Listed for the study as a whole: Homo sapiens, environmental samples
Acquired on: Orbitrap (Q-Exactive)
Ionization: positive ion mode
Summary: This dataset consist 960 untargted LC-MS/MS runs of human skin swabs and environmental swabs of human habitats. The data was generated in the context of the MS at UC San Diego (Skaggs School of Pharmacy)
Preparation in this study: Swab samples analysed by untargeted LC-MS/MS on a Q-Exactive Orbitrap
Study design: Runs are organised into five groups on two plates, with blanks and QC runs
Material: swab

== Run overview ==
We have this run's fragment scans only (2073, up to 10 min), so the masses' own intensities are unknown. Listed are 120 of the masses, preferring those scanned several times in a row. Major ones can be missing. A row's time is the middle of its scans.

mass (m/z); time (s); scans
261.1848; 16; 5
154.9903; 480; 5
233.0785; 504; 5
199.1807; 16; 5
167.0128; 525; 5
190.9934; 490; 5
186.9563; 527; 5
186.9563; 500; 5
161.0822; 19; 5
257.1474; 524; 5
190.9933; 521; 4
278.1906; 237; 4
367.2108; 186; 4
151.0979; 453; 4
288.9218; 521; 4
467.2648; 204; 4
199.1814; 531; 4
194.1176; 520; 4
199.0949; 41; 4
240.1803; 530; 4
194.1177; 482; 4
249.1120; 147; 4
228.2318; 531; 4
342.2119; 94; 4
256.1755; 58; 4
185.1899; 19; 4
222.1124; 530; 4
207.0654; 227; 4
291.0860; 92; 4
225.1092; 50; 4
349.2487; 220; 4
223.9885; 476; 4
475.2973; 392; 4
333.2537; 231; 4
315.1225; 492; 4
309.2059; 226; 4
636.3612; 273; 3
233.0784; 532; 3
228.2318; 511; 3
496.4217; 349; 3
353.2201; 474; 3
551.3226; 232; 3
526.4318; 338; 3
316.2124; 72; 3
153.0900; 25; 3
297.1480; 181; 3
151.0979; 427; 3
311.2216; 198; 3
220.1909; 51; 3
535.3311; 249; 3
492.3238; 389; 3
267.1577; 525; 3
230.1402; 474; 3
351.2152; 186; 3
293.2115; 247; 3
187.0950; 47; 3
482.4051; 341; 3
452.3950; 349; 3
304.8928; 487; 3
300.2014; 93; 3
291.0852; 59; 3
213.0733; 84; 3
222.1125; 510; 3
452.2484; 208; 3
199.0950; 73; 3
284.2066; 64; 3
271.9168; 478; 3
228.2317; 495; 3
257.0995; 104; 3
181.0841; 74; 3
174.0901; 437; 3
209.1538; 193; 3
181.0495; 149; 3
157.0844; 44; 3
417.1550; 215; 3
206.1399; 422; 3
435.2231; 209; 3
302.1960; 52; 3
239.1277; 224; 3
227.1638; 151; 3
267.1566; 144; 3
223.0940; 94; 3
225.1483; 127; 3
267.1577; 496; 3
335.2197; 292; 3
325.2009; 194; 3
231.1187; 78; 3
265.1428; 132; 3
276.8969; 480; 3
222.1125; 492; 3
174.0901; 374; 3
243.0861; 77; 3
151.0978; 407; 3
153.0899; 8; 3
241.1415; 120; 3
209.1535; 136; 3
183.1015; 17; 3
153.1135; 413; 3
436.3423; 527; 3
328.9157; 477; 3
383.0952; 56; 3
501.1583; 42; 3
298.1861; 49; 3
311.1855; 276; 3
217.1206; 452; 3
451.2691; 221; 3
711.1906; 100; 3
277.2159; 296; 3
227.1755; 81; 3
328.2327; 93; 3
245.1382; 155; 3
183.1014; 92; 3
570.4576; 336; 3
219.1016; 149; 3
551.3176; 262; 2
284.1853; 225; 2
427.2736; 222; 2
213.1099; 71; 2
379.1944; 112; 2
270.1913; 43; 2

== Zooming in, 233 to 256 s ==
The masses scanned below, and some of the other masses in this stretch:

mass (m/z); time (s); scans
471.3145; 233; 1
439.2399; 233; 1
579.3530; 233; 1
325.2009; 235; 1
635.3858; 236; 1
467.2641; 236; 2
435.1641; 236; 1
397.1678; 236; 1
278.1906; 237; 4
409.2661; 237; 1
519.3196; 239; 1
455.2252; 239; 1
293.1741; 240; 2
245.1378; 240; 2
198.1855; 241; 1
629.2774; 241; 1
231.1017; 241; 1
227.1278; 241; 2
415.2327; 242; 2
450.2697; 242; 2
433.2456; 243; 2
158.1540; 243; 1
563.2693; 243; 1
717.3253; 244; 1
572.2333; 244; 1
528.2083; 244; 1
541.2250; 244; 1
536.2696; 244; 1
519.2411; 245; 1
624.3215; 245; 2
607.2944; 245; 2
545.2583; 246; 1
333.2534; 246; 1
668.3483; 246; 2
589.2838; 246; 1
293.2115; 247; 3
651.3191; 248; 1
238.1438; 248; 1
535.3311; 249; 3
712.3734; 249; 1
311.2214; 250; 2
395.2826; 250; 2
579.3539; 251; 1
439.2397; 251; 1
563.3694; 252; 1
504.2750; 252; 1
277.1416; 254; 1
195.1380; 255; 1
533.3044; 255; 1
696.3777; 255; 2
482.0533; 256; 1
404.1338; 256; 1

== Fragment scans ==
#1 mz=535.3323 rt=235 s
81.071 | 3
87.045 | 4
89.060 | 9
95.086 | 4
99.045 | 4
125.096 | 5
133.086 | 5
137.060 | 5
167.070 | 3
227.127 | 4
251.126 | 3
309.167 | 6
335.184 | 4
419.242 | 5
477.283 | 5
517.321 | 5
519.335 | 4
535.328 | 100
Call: Neutral losses: H2O to 517.321. Low-mass fragments fit 125.096 C8H13O+, 99.045 C5H7O2+, 95.086 C7H11+, 89.060 C4H9O2+, 87.045 C4H7O2+, 81.071 C6H9+. Commonly read as 89.060 (polyethylene glycol unit), though other structures fit.

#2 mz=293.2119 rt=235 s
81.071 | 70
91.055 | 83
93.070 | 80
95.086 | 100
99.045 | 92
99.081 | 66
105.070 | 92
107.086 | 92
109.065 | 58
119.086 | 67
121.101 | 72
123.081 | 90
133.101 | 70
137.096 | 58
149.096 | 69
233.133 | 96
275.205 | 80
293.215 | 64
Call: Composition C18H29O3+; not identified further. Confidence 1.00.
Assigned peaks: 81.071 = C6H9+; 91.055 = C7H7+; 93.070 = C7H9+; 95.086 = C7H11+; 99.045 = C5H7O2+; 99.081 = C6H11O+; 105.070 = C8H9+; 107.086 = C8H11+; 109.065 = C7H9O+; 119.086 = C9H11+; 121.101 = C9H13+; 123.081 = C8H11O+; 137.096 = C9H13O+; 149.096 = C10H13O+

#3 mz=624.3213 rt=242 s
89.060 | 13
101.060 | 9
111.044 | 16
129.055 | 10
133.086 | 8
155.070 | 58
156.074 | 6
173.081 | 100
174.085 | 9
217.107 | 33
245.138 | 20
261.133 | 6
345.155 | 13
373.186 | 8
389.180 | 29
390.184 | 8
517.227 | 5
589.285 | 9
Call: Ion C28H50NO14+, likely [M+NH4]+ of C28H46O14; structure open. Confidence 0.89. Class: Carboxylic acids and derivatives.
Assigned peaks: 89.060 = C4H9O2+; 101.060 = C5H9O2+; 111.044 = C6H7O2+; 129.055 = C6H9O3+; 155.070 = C8H11O3+; 173.081 = C8H13O4+; 217.107 = C10H17O5+; 245.138 = C12H21O5+; 261.133 = C12H21O6+; 345.155 = C16H25O8+; 373.186 = C18H29O8+; 389.180 = C18H29O9+; 589.285 = C28H45O13+ loss of H2O + NH3

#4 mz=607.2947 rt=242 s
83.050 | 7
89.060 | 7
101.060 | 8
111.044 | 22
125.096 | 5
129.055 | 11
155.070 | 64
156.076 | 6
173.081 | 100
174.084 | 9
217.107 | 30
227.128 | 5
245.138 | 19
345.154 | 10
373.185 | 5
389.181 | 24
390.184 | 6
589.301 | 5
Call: Comes out with scan 3, and the two masses fit one molecule, C28H46O14, as [M+NH4]+ there and [M+H]+ here. That would make the ion C28H47O14+.
Assigned peaks: 83.050 = C5H7O+; 89.060 = C4H9O2+; 101.060 = C5H9O2+; 111.044 = C6H7O2+; 125.096 = C8H13O+; 129.055 = C6H9O3+; 155.070 = C8H11O3+; 173.081 = C8H13O4+; 217.107 = C10H17O5+; 227.128 = C12H19O4+; 245.138 = C12H21O5+; 345.154 = C16H25O8+; 373.185 = C18H29O8+; 389.181 = C18H29O9+

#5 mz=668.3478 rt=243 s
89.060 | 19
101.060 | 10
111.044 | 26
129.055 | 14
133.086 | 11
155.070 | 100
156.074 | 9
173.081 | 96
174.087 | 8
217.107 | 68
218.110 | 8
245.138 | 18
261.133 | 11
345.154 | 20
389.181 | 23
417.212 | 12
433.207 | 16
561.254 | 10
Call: Ion C30H54NO15+, likely [M+NH4]+ of C30H50O15; structure open. Confidence 0.85.
Assigned peaks: 89.060 = C4H9O2+; 101.060 = C5H9O2+; 111.044 = C6H7O2+; 129.055 = C6H9O3+; 155.070 = C8H11O3+; 173.081 = C8H13O4+; 217.107 = C10H17O5+; 245.138 = C12H21O5+; 261.133 = C12H21O6+; 345.154 = C16H25O8+; 389.181 = C18H29O9+; 417.212 = C20H33O9+; 433.207 = C20H33O10+

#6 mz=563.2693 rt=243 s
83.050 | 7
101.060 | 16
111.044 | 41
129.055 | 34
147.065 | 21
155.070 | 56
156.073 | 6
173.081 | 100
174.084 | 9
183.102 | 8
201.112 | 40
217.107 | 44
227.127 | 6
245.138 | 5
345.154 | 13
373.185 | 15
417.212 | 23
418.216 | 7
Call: Ion C26H43O13+, likely [M+H]+ of C26H42O13; structure open. Confidence 0.83.
Assigned peaks: 83.050 = C5H7O+; 101.060 = C5H9O2+; 111.044 = C6H7O2+; 129.055 = C6H9O3+; 147.065 = C6H11O4+; 155.070 = C8H11O3+; 173.081 = C8H13O4+; 183.102 = C10H15O3+; 201.112 = C10H17O4+; 217.107 = C10H17O5+; 227.127 = C12H19O4+; 245.138 = C12H21O5+; 345.154 = C16H25O8+; 373.185 = C18H29O8+; 417.212 = C20H33O9+

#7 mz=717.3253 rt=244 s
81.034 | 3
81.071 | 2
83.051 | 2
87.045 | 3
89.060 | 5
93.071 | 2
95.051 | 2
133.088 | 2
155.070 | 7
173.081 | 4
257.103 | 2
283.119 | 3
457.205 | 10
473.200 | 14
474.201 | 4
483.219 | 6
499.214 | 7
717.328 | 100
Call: Low-mass fragments fit 89.060 C4H9O2+, 87.045 C4H7O2+, 81.034 C5H5O+. Commonly read as 89.060 (polyethylene glycol unit), though other structures fit.

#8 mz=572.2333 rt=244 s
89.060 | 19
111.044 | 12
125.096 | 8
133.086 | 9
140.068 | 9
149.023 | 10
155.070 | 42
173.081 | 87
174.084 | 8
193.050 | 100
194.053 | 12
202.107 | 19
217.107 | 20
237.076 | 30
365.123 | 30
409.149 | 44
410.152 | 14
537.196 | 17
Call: Ion C26H38NO13+, likely [M+NH4]+ of C26H34O13; structure open. Confidence 0.94. Class: Carboxylic acids and derivatives.
Assigned peaks: 89.060 = C4H9O2+; 111.044 = C6H7O2+; 125.096 = C8H13O+; 149.023 = C8H5O3+; 155.070 = C8H11O3+; 173.081 = C8H13O4+; 193.050 = C10H9O4+; 202.107 = C9H16NO4+; 217.107 = C10H17O5+; 237.076 = C12H13O5+; 365.123 = C18H21O8+; 409.149 = C20H25O9+; 537.196 = C26H33O12+ loss of H2O + NH3

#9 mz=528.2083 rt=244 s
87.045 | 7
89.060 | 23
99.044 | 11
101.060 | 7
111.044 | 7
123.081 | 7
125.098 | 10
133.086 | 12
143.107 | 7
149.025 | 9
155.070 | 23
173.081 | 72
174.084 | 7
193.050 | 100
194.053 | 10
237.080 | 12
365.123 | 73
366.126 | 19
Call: Ion C24H34NO12+, likely [M+NH4]+ of C24H30O12; structure open. Confidence 0.97.
Assigned peaks: 87.045 = C4H7O2+; 89.060 = C4H9O2+; 99.044 = C5H7O2+; 101.060 = C5H9O2+; 111.044 = C6H7O2+; 123.081 = C8H11O+; 143.107 = C8H15O2+; 155.070 = C8H11O3+; 173.081 = C8H13O4+; 193.050 = C10H9O4+; 237.080 = C15H11NO2+•; 365.123 = C18H21O8+

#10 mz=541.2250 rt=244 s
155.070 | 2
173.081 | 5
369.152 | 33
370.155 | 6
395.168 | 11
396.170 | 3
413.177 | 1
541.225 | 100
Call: Ion C24H38NaO12+, likely [M+Na]+ of C24H38O12; structure open. Confidence 0.96. Class: Carboxylic acids and derivatives.
Chance of each structure for C24H38O12 [M+Na]+: O=C(O)CCCCC(=O)OCCOC(=O)CCCCCCC(=O)OCCOC(=O)CCCCC(=O)O (in silico), p=0.15; not listed, p=0.85
Assigned peaks: 155.070 = C8H11O3+; 173.081 = C8H13O4+; 369.152 = C16H26NaO8+; 395.168 = C18H28NaO8+; 413.177 = C18H30NaO9+; 541.225 = C24H38NaO12+ (precursor)

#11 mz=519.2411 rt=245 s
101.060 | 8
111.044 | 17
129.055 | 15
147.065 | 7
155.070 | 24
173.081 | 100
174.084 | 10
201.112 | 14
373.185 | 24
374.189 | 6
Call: Comes out with scan 10, and together they fit one molecule, C24H38O12, as [M+Na]+ there and [M+H]+ here. The ion is then C24H39O12+.
Assigned peaks: 101.060 = C5H9O2+; 111.044 = C6H7O2+; 129.055 = C6H9O3+; 147.065 = C6H11O4+; 155.070 = C8H11O3+; 173.081 = C8H13O4+; 201.112 = C10H17O4+; 373.185 = C18H29O8+

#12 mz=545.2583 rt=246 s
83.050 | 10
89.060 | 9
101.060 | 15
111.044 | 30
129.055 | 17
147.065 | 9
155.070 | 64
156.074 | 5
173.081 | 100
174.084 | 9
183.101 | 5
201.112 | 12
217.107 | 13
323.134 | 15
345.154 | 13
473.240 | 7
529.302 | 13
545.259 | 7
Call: Elutes with scan 6, and the two masses fit one molecule, C26H42O13, as [M+H]+ there and [M+H-H2O]+ here. So this ion is probably C26H41O12+.
Assigned peaks: 83.050 = C5H7O+; 89.060 = C4H9O2+; 101.060 = C5H9O2+; 111.044 = C6H7O2+; 129.055 = C6H9O3+; 147.065 = C6H11O4+; 155.070 = C8H11O3+; 173.081 = C8H13O4+; 183.101 = C10H15O3+; 201.112 = C10H17O4+; 217.107 = C10H17O5+; 323.134 = C13H23O9+; 345.154 = C16H25O8+; 473.240 = C23H37O10+ loss of C3H4O2; 545.259 = C26H41O12+ (precursor)

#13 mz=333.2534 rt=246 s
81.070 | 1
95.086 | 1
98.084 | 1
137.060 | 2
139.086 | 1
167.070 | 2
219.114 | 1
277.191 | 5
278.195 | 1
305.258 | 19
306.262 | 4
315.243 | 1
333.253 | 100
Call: Ion C20H33N2O2+, likely [M+H]+ of C20H32N2O2; structure open. Confidence 0.73.
Assigned peaks: 81.070 = C6H9+; 95.086 = C7H11+; 137.060 = C8H9O2+; 139.086 = C7H11N2O+; 219.114 = C12H15N2O2+; 277.191 = C16H25N2O2+ loss of C4H8; 305.258 = C19H33N2O+ loss of CO; 315.243 = C20H31N2O+ loss of H2O; 333.253 = C20H33N2O2+ (precursor)

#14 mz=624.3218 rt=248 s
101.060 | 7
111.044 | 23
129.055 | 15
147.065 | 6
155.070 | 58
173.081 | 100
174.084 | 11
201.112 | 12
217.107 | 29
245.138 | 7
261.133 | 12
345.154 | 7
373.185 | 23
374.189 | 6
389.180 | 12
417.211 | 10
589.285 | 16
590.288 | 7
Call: Ion C28H50NO14+, likely [M+NH4]+ of C28H46O14; structure open. Confidence 0.89. Class: Carboxylic acids and derivatives.
Assigned peaks: 101.060 = C5H9O2+; 111.044 = C6H7O2+; 129.055 = C6H9O3+; 147.065 = C6H11O4+; 155.070 = C8H11O3+; 173.081 = C8H13O4+; 201.112 = C10H17O4+; 217.107 = C10H17O5+; 245.138 = C12H21O5+; 261.133 = C12H21O6+; 345.154 = C16H25O8+; 373.185 = C18H29O8+; 389.180 = C18H29O9+; 417.211 = C20H33O9+; 589.285 = C28H45O13+ loss of H2O + NH3

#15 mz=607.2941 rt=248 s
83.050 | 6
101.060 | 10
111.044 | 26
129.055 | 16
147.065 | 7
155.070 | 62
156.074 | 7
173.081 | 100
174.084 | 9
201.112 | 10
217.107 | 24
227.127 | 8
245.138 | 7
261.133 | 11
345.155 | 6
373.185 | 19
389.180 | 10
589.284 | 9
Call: Comes out with scan 3, and together they fit one molecule, C28H46O14, as [M+NH4]+ there and [M+H]+ here. From this scan alone: Ranked ion formulas (unconfirmed): C28H47O14+, score 0.67. Top candidate: [M+H]+ of C28H46O14. Assuming C28H47O14+: peaks explained: 589.284 C28H45O13+, 389.180 C18H29O9+, 373.185 C18H29O8+, 345.155 C16H25O8+, 261.133 C12H21O6+, 245.138 C12H21O5+, 227.127 C12H19O4+, 217.107 C10H17O5+, 201.112 C10H17O4+, 173.081 C8H13O4+, 155.070 C8H11O3+, 147.065 C6H11O4+, 129.055 C6H9O3+, 111.044 C6H7O2+, 101.060 C5H9O2+, 83.050 C5H7O+.

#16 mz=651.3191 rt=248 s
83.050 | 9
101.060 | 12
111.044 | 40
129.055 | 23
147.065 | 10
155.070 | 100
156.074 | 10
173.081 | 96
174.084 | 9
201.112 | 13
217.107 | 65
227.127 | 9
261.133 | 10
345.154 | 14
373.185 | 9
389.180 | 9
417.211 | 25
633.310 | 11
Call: Tentative composition C30H51O15+. Another ion of the same compound would help confirm this. Confidence 0.66.
Assigned peaks: 83.050 = C5H7O+; 101.060 = C5H9O2+; 111.044 = C6H7O2+; 129.055 = C6H9O3+; 147.065 = C6H11O4+; 155.070 = C8H11O3+; 173.081 = C8H13O4+; 201.112 = C10H17O4+; 217.107 = C10H17O5+; 227.127 = C12H19O4+; 261.133 = C12H21O6+; 345.154 = C16H25O8+; 373.185 = C18H29O8+; 389.180 = C18H29O9+; 417.211 = C20H33O9+; 633.310 = C30H49O14+ loss of H2O

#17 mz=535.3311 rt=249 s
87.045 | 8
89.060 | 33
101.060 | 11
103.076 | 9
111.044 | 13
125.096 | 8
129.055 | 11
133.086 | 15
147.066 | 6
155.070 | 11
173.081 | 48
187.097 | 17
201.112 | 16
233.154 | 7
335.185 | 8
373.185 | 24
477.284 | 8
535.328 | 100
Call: Low-mass fragments fit 125.096 C8H13O+, 111.044 C6H7O2+, 103.076 C5H11O2+, 101.060 C5H9O2+, 89.060 C4H9O2+, 87.045 C4H7O2+. Commonly read as 89.060 (polyethylene glycol unit), though other structures fit.

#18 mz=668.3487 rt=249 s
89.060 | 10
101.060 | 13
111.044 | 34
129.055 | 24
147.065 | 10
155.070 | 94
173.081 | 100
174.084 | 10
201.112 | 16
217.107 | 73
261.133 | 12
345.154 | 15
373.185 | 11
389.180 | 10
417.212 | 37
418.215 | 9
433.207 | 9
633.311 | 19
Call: Ion C30H54NO15+, likely [M+NH4]+ of C30H50O15; structure open. Confidence 0.84.
Assigned peaks: 89.060 = C4H9O2+; 101.060 = C5H9O2+; 111.044 = C6H7O2+; 129.055 = C6H9O3+; 147.065 = C6H11O4+; 155.070 = C8H11O3+; 173.081 = C8H13O4+; 201.112 = C10H17O4+; 217.107 = C10H17O5+; 261.133 = C12H21O6+; 345.154 = C16H25O8+; 373.185 = C18H29O8+; 389.180 = C18H29O9+; 417.212 = C20H33O9+; 433.207 = C20H33O10+; 633.311 = C30H49O14+ loss of H2O + NH3

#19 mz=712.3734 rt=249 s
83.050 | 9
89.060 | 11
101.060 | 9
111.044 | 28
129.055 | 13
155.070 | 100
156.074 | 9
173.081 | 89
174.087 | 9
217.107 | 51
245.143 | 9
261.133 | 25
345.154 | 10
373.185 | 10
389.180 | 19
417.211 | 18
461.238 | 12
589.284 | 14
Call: Tentative composition C30H59NNaO16+. Another ion of the same compound would help confirm this. Confidence 0.81.
Assigned peaks: 83.050 = C5H7O+; 89.060 = C4H9O2+; 101.060 = C5H9O2+; 111.044 = C6H7O2+; 129.055 = C6H9O3+; 155.070 = C8H11O3+; 173.081 = C8H13O4+; 217.107 = C10H17O5+; 261.133 = C12H21O6+; 417.211 = C18H34NaO9+; 461.238 = C20H38NaO10+; 589.284 = C28H45O13+

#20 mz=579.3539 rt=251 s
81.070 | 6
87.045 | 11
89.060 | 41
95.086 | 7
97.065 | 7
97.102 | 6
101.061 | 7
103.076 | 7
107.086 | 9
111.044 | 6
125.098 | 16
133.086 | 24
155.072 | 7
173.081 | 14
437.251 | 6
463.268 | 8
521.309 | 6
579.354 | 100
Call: Tentative composition C32H51O9+. This scan alone may not settle the call. Confidence 0.78.
Assigned peaks: 81.070 = C6H9+; 87.045 = C4H7O2+; 95.086 = C7H11+; 97.065 = C6H9O+; 97.102 = C7H13+; 103.076 = C5H11O2+; 107.086 = C8H11+; 111.044 = C6H7O2+; 173.081 = C8H13O4+; 463.268 = C26H39O7+; 521.309 = C29H45O8+ loss of C3H6O; 579.354 = C32H51O9+ (precursor)

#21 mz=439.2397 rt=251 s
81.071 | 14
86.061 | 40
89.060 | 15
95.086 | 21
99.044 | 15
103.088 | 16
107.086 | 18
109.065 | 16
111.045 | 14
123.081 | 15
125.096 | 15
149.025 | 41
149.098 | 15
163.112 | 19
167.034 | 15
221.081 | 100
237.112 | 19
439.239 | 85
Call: Low-mass fragments fit 123.081 C8H11O+, 111.045 C6H7O2+, 109.065 C7H9O+, 107.086 C8H11+, 99.044 C5H7O2+, 95.086 C7H11+, 89.060 C4H9O2+, 86.061 C4H8NO+. Commonly read as 89.060 (polyethylene glycol unit), though other structures fit.

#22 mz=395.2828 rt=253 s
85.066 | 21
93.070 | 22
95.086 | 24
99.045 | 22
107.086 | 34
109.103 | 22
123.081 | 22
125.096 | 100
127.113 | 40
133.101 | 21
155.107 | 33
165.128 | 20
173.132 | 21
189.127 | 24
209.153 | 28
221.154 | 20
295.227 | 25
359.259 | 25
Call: Low-mass fragments fit 173.132 C13H17+, 165.128 C11H17O+, 125.096 C8H13O+, 123.081 C8H11O+, 107.086 C8H11+, 99.045 C5H7O2+, 95.086 C7H11+, 93.070 C7H9+.

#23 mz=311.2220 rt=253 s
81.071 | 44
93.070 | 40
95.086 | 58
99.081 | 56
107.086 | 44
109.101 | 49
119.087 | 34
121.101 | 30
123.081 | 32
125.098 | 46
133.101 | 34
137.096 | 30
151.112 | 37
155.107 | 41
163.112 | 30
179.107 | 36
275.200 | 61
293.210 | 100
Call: Composition C18H31O4+; not identified further. Confidence 1.00.
Assigned peaks: 93.070 = C7H9+; 95.086 = C7H11+; 99.081 = C6H11O+; 107.086 = C8H11+; 109.101 = C8H13+; 121.101 = C9H13+; 123.081 = C8H11O+; 137.096 = C9H13O+; 151.112 = C10H15O+; 155.107 = C9H15O2+; 163.112 = C11H15O+; 179.107 = C11H15O2+; 275.200 = C18H27O2+ loss of 2 H2O; 293.210 = C18H29O3+ loss of H2O

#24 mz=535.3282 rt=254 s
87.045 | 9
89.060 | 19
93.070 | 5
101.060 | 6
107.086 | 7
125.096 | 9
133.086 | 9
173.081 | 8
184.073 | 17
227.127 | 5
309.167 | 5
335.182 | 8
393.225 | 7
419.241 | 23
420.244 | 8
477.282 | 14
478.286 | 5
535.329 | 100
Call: Low-mass fragments fit 125.096 C8H13O+, 107.086 C8H11+, 101.060 C5H9O2+, 93.070 C7H9+, 89.060 C4H9O2+, 87.045 C4H7O2+. Commonly read as 89.060 (polyethylene glycol unit), though other structures fit.

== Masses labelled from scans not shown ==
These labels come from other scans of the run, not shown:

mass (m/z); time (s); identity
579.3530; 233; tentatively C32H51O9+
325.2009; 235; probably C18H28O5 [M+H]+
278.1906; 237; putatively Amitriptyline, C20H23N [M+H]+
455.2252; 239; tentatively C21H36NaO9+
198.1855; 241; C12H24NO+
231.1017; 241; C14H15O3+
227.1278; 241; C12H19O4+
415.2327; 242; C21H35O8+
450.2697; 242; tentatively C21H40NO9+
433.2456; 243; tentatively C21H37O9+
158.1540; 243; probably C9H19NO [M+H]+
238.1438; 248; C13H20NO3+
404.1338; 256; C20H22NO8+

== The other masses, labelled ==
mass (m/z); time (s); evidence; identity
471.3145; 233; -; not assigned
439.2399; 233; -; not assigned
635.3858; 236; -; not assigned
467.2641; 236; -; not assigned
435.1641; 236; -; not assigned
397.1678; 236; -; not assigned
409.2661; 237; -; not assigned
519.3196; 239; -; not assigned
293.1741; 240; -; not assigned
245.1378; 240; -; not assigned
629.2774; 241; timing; probably [M+Na]+ of the molecule that gives 624.3215 (C28H46O14), in a PEG-type series, so probably a contaminant
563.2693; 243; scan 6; probably C26H42O13 [M+H]+
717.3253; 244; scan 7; not assigned
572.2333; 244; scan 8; probably C26H34O13 [M+NH4]+
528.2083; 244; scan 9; probably C24H30O12 [M+NH4]+
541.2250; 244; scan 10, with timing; probably [M+Na]+ of the molecule that gives 519.2411 (C24H38O12)
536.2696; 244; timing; probably [M+NH4]+ of the molecule that gives 519.2411 (C24H38O12)
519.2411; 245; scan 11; probably C24H38O12 [M+H]+
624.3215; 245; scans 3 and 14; probably C28H46O14 [M+NH4]+, in a PEG-type series, so probably a contaminant
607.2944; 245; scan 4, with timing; probably [M+H]+ of the molecule that gives 624.3215 (C28H46O14), in a PEG-type series, so probably a contaminant
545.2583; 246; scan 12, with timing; probably [M+H-H2O]+ of the molecule that gives 563.2693 (C26H42O13)
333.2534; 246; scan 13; probably C20H32N2O2 [M+H]+
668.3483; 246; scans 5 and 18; probably C30H50O15 [M+NH4]+, in a PEG-type series, so probably a contaminant
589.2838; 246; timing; probably [M+H-H2O]+ of the molecule that gives 624.3215 (C28H46O14), in a PEG-type series, so probably a contaminant
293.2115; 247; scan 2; C18H29O3+
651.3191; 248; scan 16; tentatively C30H51O15+
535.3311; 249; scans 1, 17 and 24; not assigned
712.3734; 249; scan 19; tentatively C30H59NNaO16+, in a PEG-type series, so probably a contaminant
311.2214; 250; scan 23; C18H31O4+
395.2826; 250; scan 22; not assigned
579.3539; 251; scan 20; tentatively C32H51O9+
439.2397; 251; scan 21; not assigned
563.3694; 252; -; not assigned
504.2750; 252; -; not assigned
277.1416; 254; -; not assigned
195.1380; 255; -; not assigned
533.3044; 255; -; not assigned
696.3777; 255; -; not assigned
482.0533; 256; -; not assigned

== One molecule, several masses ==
- At 243 s, 2 masses probably come from one molecule, C26H42O13: 563.2693 [M+H]+ and 545.2583 [M+H-H2O]+.
- At 245 s, 3 masses probably come from one molecule, C24H38O12: 519.2411 [M+H]+, 541.2250 [M+Na]+ and 536.2696 [M+NH4]+.
- At 245 s, 4 masses probably come from one molecule, C28H46O14, in a PEG-type series, so probably a contaminant: 624.3215 [M+NH4]+, 607.2944 [M+H]+, 629.2774 [M+Na]+ and 589.2838 [M+H-H2O]+.